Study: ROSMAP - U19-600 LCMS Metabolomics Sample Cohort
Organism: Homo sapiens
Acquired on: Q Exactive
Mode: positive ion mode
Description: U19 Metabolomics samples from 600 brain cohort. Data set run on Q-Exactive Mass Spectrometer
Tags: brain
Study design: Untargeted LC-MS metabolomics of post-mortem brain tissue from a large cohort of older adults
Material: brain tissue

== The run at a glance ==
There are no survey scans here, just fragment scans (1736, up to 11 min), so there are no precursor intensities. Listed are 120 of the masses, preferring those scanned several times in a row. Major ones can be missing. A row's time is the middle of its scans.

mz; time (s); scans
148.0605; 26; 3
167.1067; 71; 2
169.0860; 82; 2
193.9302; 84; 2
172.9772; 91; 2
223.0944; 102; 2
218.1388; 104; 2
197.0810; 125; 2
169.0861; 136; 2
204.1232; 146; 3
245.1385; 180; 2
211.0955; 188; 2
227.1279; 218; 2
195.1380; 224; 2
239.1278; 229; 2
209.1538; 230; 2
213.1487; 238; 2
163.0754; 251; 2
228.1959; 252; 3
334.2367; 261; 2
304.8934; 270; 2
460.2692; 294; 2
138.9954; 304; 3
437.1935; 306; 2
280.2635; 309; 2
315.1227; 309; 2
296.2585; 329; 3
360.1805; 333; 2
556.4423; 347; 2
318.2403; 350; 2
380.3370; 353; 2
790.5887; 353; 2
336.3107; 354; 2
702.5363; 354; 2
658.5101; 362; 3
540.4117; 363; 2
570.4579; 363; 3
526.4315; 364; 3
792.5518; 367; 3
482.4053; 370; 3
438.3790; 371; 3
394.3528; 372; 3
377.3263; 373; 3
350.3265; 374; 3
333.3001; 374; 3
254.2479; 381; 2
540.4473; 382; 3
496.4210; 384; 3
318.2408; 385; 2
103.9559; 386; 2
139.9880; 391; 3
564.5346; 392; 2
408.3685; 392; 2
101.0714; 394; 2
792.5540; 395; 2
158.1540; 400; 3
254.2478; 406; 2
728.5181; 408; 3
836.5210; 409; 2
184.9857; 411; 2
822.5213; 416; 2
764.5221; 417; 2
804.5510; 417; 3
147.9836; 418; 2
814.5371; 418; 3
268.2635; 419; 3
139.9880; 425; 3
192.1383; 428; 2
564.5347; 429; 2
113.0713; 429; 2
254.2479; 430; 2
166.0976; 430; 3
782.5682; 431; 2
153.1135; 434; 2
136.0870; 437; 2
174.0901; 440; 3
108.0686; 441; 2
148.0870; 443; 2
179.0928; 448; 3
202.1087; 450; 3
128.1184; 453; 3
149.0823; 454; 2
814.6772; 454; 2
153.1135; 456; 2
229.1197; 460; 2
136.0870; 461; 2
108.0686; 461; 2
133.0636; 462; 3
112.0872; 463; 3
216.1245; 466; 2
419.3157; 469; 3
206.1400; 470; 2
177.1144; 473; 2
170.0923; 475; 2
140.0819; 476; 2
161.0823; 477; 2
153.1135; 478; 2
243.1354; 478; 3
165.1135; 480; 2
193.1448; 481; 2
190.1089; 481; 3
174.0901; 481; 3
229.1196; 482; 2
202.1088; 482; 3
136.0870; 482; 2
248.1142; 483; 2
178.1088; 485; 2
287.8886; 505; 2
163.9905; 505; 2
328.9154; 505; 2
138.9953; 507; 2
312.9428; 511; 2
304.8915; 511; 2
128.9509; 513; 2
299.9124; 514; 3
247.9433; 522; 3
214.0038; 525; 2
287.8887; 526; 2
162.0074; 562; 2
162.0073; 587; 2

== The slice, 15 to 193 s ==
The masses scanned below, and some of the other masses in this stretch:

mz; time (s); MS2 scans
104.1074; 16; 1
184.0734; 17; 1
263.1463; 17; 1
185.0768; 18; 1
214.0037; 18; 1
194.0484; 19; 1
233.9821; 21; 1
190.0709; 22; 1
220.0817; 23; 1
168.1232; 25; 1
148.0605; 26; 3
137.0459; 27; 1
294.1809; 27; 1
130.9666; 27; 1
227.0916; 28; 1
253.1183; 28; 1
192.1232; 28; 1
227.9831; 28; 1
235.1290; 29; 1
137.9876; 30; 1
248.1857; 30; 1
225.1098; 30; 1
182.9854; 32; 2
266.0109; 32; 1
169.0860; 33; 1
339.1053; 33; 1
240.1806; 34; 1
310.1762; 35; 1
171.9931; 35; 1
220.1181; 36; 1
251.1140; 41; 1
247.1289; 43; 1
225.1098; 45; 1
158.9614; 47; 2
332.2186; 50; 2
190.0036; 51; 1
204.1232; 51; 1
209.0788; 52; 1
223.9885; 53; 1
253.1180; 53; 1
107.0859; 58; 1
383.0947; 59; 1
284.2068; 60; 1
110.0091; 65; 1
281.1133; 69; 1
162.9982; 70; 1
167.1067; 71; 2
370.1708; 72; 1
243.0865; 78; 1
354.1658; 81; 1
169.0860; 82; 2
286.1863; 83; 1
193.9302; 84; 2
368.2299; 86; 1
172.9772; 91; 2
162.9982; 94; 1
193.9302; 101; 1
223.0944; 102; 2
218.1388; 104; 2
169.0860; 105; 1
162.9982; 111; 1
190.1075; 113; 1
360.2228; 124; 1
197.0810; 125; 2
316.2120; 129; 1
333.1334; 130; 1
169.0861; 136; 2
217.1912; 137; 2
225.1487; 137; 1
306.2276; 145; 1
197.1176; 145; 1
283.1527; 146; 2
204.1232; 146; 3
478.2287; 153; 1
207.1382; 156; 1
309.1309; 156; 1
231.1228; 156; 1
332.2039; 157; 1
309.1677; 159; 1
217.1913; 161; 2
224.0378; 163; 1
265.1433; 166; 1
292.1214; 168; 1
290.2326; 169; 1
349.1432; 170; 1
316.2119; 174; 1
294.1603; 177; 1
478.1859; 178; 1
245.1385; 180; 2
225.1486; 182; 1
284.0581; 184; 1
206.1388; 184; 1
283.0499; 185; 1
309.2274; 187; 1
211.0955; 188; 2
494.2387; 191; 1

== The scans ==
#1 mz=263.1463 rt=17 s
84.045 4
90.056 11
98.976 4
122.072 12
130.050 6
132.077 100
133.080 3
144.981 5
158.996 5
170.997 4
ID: [2M+H]+ of C4H9N3O2, probably Creatine, CN(CC(=O)O)C(=N)N. This ion alone may not settle the call.
Peak assignments: 84.045 C4H6NO+; 90.056 C3H8NO2+; 122.072 C6H8N3+; 130.050 C5H8NO3+; 132.077 C4H10N3O2+

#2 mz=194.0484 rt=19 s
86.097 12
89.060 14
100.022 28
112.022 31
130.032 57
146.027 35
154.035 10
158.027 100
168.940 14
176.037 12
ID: C6H12NO4S+; most likely C6H11NO4S as [M+H]+. No structure assigned. Class: Carboxylic acids and derivatives.
Chance of each structure for C6H11NO4S [M+H]+: 2-(1,2-dihydroxyethyl)-1,3-thiazolidine-4-carboxylic acid, O=C(O)C1CSC(C(O)CO)N1 0.10; other 0.90
Peak assignments: 86.097 C5H12N+; 89.060 C4H9O2+; 100.022 C4H6NS+ loss of C2H6O4; 112.022 C5H6NS+; 130.032 C5H8NOS+ loss of CH2O2 + H2O; 146.027 C5H8NO2S+ loss of CH4O2; 158.027 C6H8NO2S+ loss of 2 H2O; 176.037 C6H10NO3S+ loss of H2O

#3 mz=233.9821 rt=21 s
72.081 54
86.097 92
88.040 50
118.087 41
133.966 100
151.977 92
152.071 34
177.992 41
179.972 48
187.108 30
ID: No annotation.

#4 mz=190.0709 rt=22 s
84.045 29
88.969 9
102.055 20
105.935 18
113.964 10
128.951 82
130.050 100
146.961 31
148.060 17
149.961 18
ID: C7H12NO5+; most likely C7H11NO5 as [M+H]+. No structure assigned.
Chance of each structure for C7H11NO5 [M+H]+: N-acetyl-dl-glutamic acid, CC(=O)NC(CCC(=O)O)C(=O)O 0.14; other 0.86
Peak assignments: 84.045 C4H6NO+; 102.055 C4H8NO2+ loss of C3H4O3; 130.050 C5H8NO3+ loss of C2H4O2; 148.060 C5H10NO4+ loss of C2H2O

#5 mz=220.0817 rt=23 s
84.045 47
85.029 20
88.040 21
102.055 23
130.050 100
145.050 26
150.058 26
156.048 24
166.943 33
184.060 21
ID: C8H14NO6+; most likely C8H13NO6 as [M+H]+. No structure assigned. Class: Carboxylic acids and derivatives.
Chance of each structure for C8H13NO6 [M+H]+: N-lactoylglutamic acid, CC(O)C(=O)NC(CCC(=O)O)C(=O)O 0.12; other 0.88
Peak assignments: 84.045 C4H6NO+; 85.029 C4H5O2+; 88.040 C3H6NO2+; 102.055 C4H8NO2+; 130.050 C5H8NO3+ loss of C3H6O3; 145.050 C6H9O4+ loss of C2H5NO2; 184.060 C8H10NO4+ loss of 2 H2O

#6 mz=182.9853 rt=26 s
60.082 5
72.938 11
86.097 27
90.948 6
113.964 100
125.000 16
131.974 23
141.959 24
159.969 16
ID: Likely inorganic or metal-containing ion.

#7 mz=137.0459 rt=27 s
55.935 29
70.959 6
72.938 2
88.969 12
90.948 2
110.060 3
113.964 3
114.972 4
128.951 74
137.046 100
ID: Ion formula C5H5N4O+; adduct and structure open. This scan alone may not settle the call. Some main peaks are unassigned, so the spectrum may be mixed.

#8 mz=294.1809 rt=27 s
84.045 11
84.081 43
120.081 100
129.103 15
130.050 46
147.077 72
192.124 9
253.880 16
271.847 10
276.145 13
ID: C15H24N3O3+; most likely C15H23N3O3 as [M+H]+. No structure assigned. Class: Carboxylic acids and derivatives.
Chance of each structure for C15H23N3O3 [M+H]+: phenylalanyllysine, NCCCCC(NC(=O)C(N)Cc1ccccc1)C(=O)O 0.39; Lysylphenylalanine, NCCCCC(N)C(=O)NC(Cc1ccccc1)C(=O)O 0.25; NC(CCCCNC(=O)C(N)Cc1ccccc1)C(=O)O 0.03; other 0.33
Peak assignments: 84.045 C4H6NO+; 84.081 C5H10N+; 120.081 C8H10N+; 129.103 C6H13N2O+; 130.050 C5H8NO3+; 147.077 C5H11N2O3+

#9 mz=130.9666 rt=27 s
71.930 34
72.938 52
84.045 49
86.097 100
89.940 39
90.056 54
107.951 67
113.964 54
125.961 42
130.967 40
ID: Probably not a sample metabolite as such: iron adduct ion, FeC2H5NO2+.

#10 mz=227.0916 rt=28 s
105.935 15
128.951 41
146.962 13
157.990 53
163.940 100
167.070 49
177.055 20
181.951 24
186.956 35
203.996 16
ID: C11H15O5+; most likely C11H14O5 as [M+H]+. No structure assigned. Some main peaks are unassigned, so the spectrum may be mixed.

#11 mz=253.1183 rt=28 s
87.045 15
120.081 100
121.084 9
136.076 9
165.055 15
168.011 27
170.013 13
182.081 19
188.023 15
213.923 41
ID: C12H17N2O4+; most likely C12H16N2O4 as [M+H]+. No structure assigned.
Chance of each structure for C12H16N2O4 [M+H]+: H-Phe-Ser-OH, NC(Cc1ccccc1)C(=O)NC(CO)C(=O)O 0.10; other 0.90
Peak assignments: 87.045 C4H7O2+; 120.081 C8H10N+; 136.076 C8H10NO+; 165.055 C9H9O3+ loss of C3H8N2O; 182.081 C9H12NO3+ loss of C3H5NO

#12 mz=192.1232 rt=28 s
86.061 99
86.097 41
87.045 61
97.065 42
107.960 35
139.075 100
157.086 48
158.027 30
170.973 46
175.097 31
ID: Ion formula C8H18NO4+; adduct and structure open.
Peak assignments: 87.045 C4H7O2+; 97.065 C6H9O+; 139.075 C8H11O2+ loss of 2 H2O + NH3; 157.086 C8H13O3+ loss of H2O + NH3; 175.097 C8H15O4+ loss of NH3

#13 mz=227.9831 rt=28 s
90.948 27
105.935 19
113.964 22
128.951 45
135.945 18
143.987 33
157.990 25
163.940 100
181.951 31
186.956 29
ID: Likely inorganic or metal-containing ion.

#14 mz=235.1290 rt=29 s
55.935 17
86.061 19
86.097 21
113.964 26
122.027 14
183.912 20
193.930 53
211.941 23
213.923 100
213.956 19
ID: Ion formula probably C9H19N2O5+. This ion alone may not settle the call. Some main peaks are unassigned, so the spectrum may be mixed.

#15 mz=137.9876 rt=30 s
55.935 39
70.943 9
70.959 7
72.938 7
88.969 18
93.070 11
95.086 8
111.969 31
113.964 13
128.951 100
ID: Likely inorganic or metal-containing ion.

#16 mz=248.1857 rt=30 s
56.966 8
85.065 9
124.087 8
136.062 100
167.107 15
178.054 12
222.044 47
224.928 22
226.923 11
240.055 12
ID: Ion formula probably C12H26NO4+. This scan alone may not settle the call. Some main peaks are unassigned, so the spectrum may be mixed.

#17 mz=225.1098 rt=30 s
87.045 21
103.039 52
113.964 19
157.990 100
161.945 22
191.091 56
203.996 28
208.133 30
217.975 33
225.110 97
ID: Ion formula C10H18NaO4+; adduct and structure open. This ion alone may not settle the call. Some main peaks are unassigned, so the spectrum may be mixed.

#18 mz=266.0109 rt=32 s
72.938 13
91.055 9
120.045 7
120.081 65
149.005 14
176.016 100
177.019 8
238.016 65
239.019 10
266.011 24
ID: Probably not a sample metabolite as such: iron adduct ion, FeC10H12NO4+.

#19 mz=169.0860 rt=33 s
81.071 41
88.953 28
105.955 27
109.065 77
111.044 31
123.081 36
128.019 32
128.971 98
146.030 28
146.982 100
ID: Neutral losses: CH2O2 to 123.081, C2H4O2 to 109.065. Small ions: 123.081 C8H11O+, 111.044 C6H7O2+, 109.065 C7H9O+, 81.071 C6H9+.

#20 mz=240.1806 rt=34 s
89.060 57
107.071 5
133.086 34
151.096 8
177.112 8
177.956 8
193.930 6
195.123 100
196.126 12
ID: [M+NH4]+ of C10H22O5, probably 3,6,9,12-Tetraoxatetradecan-1-ol, CCOCCOCCOCCOCCO. Class: Organooxygen compounds.
Chance of each structure for C10H22O5 [M+NH4]+: 3,6,9,12-Tetraoxatetradecan-1-ol, CCOCCOCCOCCOCCO 0.72; other 0.28
Peak assignments: 89.060 C4H9O2+; 107.071 C4H11O3+; 151.096 C6H15O4+ loss of C4H11NO; 177.112 C8H17O4+; 195.123 C8H19O5+ loss of C2H7N

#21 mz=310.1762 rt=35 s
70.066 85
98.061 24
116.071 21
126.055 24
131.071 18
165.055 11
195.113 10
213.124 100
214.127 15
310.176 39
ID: [M+H]+ of C15H23N3O4; probably Pro-Pro-Pro, O=C(O)C1CCCN1C(=O)C1CCCN1C(=O)C1CCCN1 or a near isomer. Class: Polypeptides.
Peak assignments: 70.066 C4H8N+; 98.061 C5H8NO+; 116.071 C5H10NO2+; 126.055 C6H8NO2+; 131.071 C6H11O3+; 165.055 C9H9O3+; 195.113 C10H15N2O2+; 213.124 C10H17N2O3+ loss of C5H7NO; 310.176 C15H24N3O4+ precursor

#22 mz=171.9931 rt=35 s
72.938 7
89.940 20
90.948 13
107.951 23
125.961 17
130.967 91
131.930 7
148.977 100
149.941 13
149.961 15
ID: Likely inorganic or metal-containing ion.

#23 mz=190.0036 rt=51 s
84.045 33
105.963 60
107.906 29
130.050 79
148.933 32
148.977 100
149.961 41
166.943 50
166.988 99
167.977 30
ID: Likely inorganic or metal-containing ion.

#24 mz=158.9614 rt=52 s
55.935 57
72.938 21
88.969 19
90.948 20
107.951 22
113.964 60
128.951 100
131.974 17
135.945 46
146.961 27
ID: Likely salt cluster ion.

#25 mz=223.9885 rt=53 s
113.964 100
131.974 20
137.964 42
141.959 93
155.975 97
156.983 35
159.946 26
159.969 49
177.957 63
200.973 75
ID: Likely inorganic or metal-containing ion.

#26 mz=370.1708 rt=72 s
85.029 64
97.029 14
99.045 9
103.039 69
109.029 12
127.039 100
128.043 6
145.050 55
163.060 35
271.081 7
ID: C14H28NO10+; most likely C14H24O10 as [M+NH4]+. No structure assigned. Class: Saccharolipids.
Chance of each structure for C14H24O10 [M+NH4]+: CCOC1OC(COC(=O)CC(C)(O)CC(=O)O)C(O)C(O)C1O 0.23; CCOC1OC(CO)C(OC(=O)CC(C)(O)CC(=O)O)C(O)C1O 0.07; other 0.70
Peak assignments: 85.029 C4H5O2+; 97.029 C5H5O2+; 99.045 C5H7O2+; 103.039 C4H7O3+; 109.029 C6H5O2+; 127.039 C6H7O3+; 145.050 C6H9O4+; 163.060 C6H11O5+; 271.081 C12H15O7+

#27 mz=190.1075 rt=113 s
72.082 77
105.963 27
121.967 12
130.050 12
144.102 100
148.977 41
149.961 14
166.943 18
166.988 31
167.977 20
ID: Ion formula C8H16NO4+; adduct and structure open. Some main peaks are unassigned, so the spectrum may be mixed.

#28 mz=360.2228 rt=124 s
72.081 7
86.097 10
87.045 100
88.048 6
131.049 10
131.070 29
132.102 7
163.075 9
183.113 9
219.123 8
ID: Ion formula probably C14H34NO9+. This ion alone may not settle the call.
Peak assignments: 72.081 C4H10N+; 86.097 C5H12N+; 87.045 C4H7O2+; 131.049 C9H7O+; 131.070 C6H11O3+; 132.102 C6H14NO2+; 163.075 C10H11O2+

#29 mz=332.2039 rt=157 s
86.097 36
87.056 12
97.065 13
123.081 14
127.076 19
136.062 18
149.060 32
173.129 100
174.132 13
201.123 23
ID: Small ions: 173.129 C8H17N2O2+, 136.062 C5H6N5+, 127.076 C7H11O2+, 123.081 C8H11O+, 97.065 C6H9O+, 87.056 C3H7N2O+, 86.097 C5H12N+. Often a marker: 136.062 (protonated adenine), 86.097 (leucine or isoleucine immonium); isomers are possible.

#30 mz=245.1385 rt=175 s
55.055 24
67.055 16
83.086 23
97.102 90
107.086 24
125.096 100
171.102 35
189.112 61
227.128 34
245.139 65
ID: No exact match. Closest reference: Azelaic acid, O=C(O)CCCCCCCC(=O)O ([M+H]+ 189.1121), shifted by +56.0262 (+C3H4O). (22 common, 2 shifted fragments) That gives C12H20O5 ([M+H]+). Treat the relationship as a lead only.
Peak assignments: 55.055 C4H7+; 67.055 C5H7+; 83.086 C6H11+; 97.102 C7H13+; 107.086 C8H11+; 125.096 C8H13O+; 171.102 C9H15O3+ loss of C3H6O2; 189.112 C9H17O4+ loss of C3H4O; 227.128 C12H19O4+ loss of H2O; 245.139 C12H21O5+ precursor

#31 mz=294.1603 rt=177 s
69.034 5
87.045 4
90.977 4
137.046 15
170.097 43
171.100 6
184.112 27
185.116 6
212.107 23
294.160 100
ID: [M+H]+ of C18H19N3O, probably ondansetron, Cc1nccn1CC1CCc2c(c3ccccc3n2C)C1=O. Class: Indoles and derivatives.
Chance of each structure for C18H19N3O [M+H]+: ondansetron, Cc1nccn1CC1CCc2c(c3ccccc3n2C)C1=O 0.90; other 0.10
Peak assignments: 69.034 C4H5O+; 170.097 C12H12N+; 184.112 C13H14N+; 212.107 C14H14NO+ loss of C4H6N2; 294.160 C18H20N3O+ precursor

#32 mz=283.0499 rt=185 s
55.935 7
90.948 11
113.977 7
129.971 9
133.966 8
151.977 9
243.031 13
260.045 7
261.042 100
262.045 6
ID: Probably not a sample metabolite as such: iron adduct ion, FeC11H17NO4+.

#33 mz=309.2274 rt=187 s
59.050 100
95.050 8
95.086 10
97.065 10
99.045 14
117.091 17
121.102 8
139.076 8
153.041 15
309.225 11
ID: C15H33O6+; most likely C15H32O6 as [M+H]+. No structure assigned. Class: Organooxygen compounds.
Chance of each structure for C15H32O6 [M+H]+: PPG (5), CC(O)COC(C)COC(C)COC(C)COC(C)CO 0.12; other 0.88
Peak assignments: 59.050 C3H7O+; 95.050 C6H7O+; 95.086 C7H11+; 97.065 C6H9O+; 99.045 C5H7O2+; 117.091 C6H13O2+; 121.102 C9H13+; 139.076 C8H11O2+; 309.225 C15H33O6+ precursor

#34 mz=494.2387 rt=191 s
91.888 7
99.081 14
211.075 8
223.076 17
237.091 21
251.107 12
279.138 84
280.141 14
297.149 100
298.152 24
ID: C25H36NO9+; most likely C25H32O9 as [M+NH4]+. No structure assigned.
Peak assignments: 99.081 C6H11O+; 211.075 C14H11O2+; 223.076 C15H11O2+; 237.091 C16H13O2+; 251.107 C17H15O2+; 297.149 C19H21O3+

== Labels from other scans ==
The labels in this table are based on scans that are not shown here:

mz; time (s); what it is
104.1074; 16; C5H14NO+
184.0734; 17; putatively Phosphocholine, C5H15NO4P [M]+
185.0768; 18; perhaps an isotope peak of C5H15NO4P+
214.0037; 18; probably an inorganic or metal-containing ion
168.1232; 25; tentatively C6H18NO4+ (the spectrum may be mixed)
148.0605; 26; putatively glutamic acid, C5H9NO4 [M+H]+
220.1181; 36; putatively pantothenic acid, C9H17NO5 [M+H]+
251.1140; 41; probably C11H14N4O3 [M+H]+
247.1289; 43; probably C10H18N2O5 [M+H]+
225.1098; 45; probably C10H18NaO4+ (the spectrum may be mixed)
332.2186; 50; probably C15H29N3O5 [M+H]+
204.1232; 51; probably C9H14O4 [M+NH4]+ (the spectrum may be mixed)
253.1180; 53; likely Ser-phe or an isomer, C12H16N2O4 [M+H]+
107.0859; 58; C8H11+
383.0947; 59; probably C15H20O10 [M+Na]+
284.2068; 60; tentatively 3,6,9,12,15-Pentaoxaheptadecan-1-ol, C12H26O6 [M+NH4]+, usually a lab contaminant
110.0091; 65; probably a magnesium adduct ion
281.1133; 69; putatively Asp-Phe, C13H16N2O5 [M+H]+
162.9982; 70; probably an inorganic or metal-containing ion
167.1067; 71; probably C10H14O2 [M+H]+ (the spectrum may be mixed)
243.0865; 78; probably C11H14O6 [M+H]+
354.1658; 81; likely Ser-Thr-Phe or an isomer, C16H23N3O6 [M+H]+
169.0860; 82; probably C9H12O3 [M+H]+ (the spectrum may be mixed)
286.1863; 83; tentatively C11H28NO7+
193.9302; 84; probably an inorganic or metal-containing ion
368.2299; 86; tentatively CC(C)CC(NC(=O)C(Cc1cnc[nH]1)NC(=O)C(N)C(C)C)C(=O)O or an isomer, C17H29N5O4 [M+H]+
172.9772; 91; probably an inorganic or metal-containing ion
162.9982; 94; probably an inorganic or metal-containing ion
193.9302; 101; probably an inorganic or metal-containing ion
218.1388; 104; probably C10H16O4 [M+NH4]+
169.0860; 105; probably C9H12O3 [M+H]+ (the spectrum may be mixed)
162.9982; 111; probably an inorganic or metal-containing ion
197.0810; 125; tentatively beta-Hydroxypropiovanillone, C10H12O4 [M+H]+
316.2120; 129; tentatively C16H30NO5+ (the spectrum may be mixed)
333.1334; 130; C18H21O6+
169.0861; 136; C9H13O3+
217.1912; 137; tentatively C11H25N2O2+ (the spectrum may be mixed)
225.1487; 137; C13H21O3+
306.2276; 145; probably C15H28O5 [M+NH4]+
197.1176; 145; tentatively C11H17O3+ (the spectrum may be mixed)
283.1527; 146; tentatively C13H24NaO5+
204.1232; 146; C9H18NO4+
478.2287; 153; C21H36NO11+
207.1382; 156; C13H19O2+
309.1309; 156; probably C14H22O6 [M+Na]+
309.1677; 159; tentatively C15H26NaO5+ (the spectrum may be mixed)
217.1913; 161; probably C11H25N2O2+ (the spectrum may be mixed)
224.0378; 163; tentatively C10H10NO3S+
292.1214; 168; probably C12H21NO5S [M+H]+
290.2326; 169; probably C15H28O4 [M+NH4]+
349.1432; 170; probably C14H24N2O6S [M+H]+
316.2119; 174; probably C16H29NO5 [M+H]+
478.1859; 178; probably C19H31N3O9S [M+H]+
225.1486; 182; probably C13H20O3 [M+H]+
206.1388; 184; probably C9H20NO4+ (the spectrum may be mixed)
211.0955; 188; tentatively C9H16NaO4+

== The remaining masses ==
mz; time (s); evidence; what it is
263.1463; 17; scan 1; likely Creatine, C4H9N3O2 [2M+H]+
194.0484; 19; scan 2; probably C6H11NO4S [M+H]+
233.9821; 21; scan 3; not assigned
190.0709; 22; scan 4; probably C7H11NO5 [M+H]+
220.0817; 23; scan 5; probably C8H13NO6 [M+H]+
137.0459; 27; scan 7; probably C5H5N4O+ (the spectrum may be mixed)
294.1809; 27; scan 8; probably C15H23N3O3 [M+H]+
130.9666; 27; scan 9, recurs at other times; probably an iron adduct ion (perhaps background, or a peak's tail)
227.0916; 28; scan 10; probably C11H14O5 [M+H]+ (the spectrum may be mixed)
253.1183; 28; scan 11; probably C12H16N2O4 [M+H]+
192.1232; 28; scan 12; C8H18NO4+
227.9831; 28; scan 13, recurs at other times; probably an inorganic or metal-containing ion (perhaps background, or a peak's tail)
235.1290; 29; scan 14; tentatively C9H19N2O5+ (the spectrum may be mixed)
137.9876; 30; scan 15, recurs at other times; probably an inorganic or metal-containing ion (perhaps background, or a peak's tail)
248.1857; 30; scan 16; tentatively C12H26NO4+ (the spectrum may be mixed)
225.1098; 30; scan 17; probably C10H18NaO4+ (the spectrum may be mixed)
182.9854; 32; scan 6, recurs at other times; probably an inorganic or metal-containing ion (perhaps background, or a peak's tail)
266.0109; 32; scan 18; probably an iron adduct ion
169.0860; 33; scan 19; not assigned
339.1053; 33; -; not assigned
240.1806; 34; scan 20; likely 3,6,9,12-Tetraoxatetradecan-1-ol, C10H22O5 [M+NH4]+, usually a lab contaminant
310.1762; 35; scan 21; likely Pro-Pro-Pro or an isomer, C15H23N3O4 [M+H]+
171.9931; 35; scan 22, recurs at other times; probably an inorganic or metal-containing ion (perhaps background, or a peak's tail)
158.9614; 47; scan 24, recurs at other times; probably a salt cluster ion (perhaps background, or a peak's tail)
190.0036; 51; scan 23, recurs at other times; probably an inorganic or metal-containing ion (perhaps background, or a peak's tail)
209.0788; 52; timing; probably [M+Na]+ of the molecule that gives 204.1232 (C9H14O4)
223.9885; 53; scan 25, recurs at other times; probably an inorganic or metal-containing ion (perhaps background, or a peak's tail)
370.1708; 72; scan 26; probably C14H24O10 [M+NH4]+
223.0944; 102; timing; probably [M+Na]+ of the molecule that gives 218.1388 (C10H16O4)
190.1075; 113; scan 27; probably C8H16NO4+ (the spectrum may be mixed)
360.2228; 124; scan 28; tentatively C14H34NO9+
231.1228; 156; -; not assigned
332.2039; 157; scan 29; not assigned
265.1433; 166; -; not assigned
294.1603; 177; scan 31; likely ondansetron, C18H19N3O [M+H]+
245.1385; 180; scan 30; probably C12H20O5 [M+H]+
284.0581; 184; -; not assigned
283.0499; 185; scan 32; probably an iron adduct ion
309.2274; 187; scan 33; probably C15H32O6 [M+H]+
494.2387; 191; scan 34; probably C25H32O9 [M+NH4]+

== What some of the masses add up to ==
- At 51 s, 2 masses probably come from one molecule, C9H14O4: 204.1232 [M+NH4]+ and 209.0788 [M+Na]+.
- At 104 s, 2 masses probably come from one molecule, C10H16O4: 218.1388 [M+NH4]+ and 223.0944 [M+Na]+.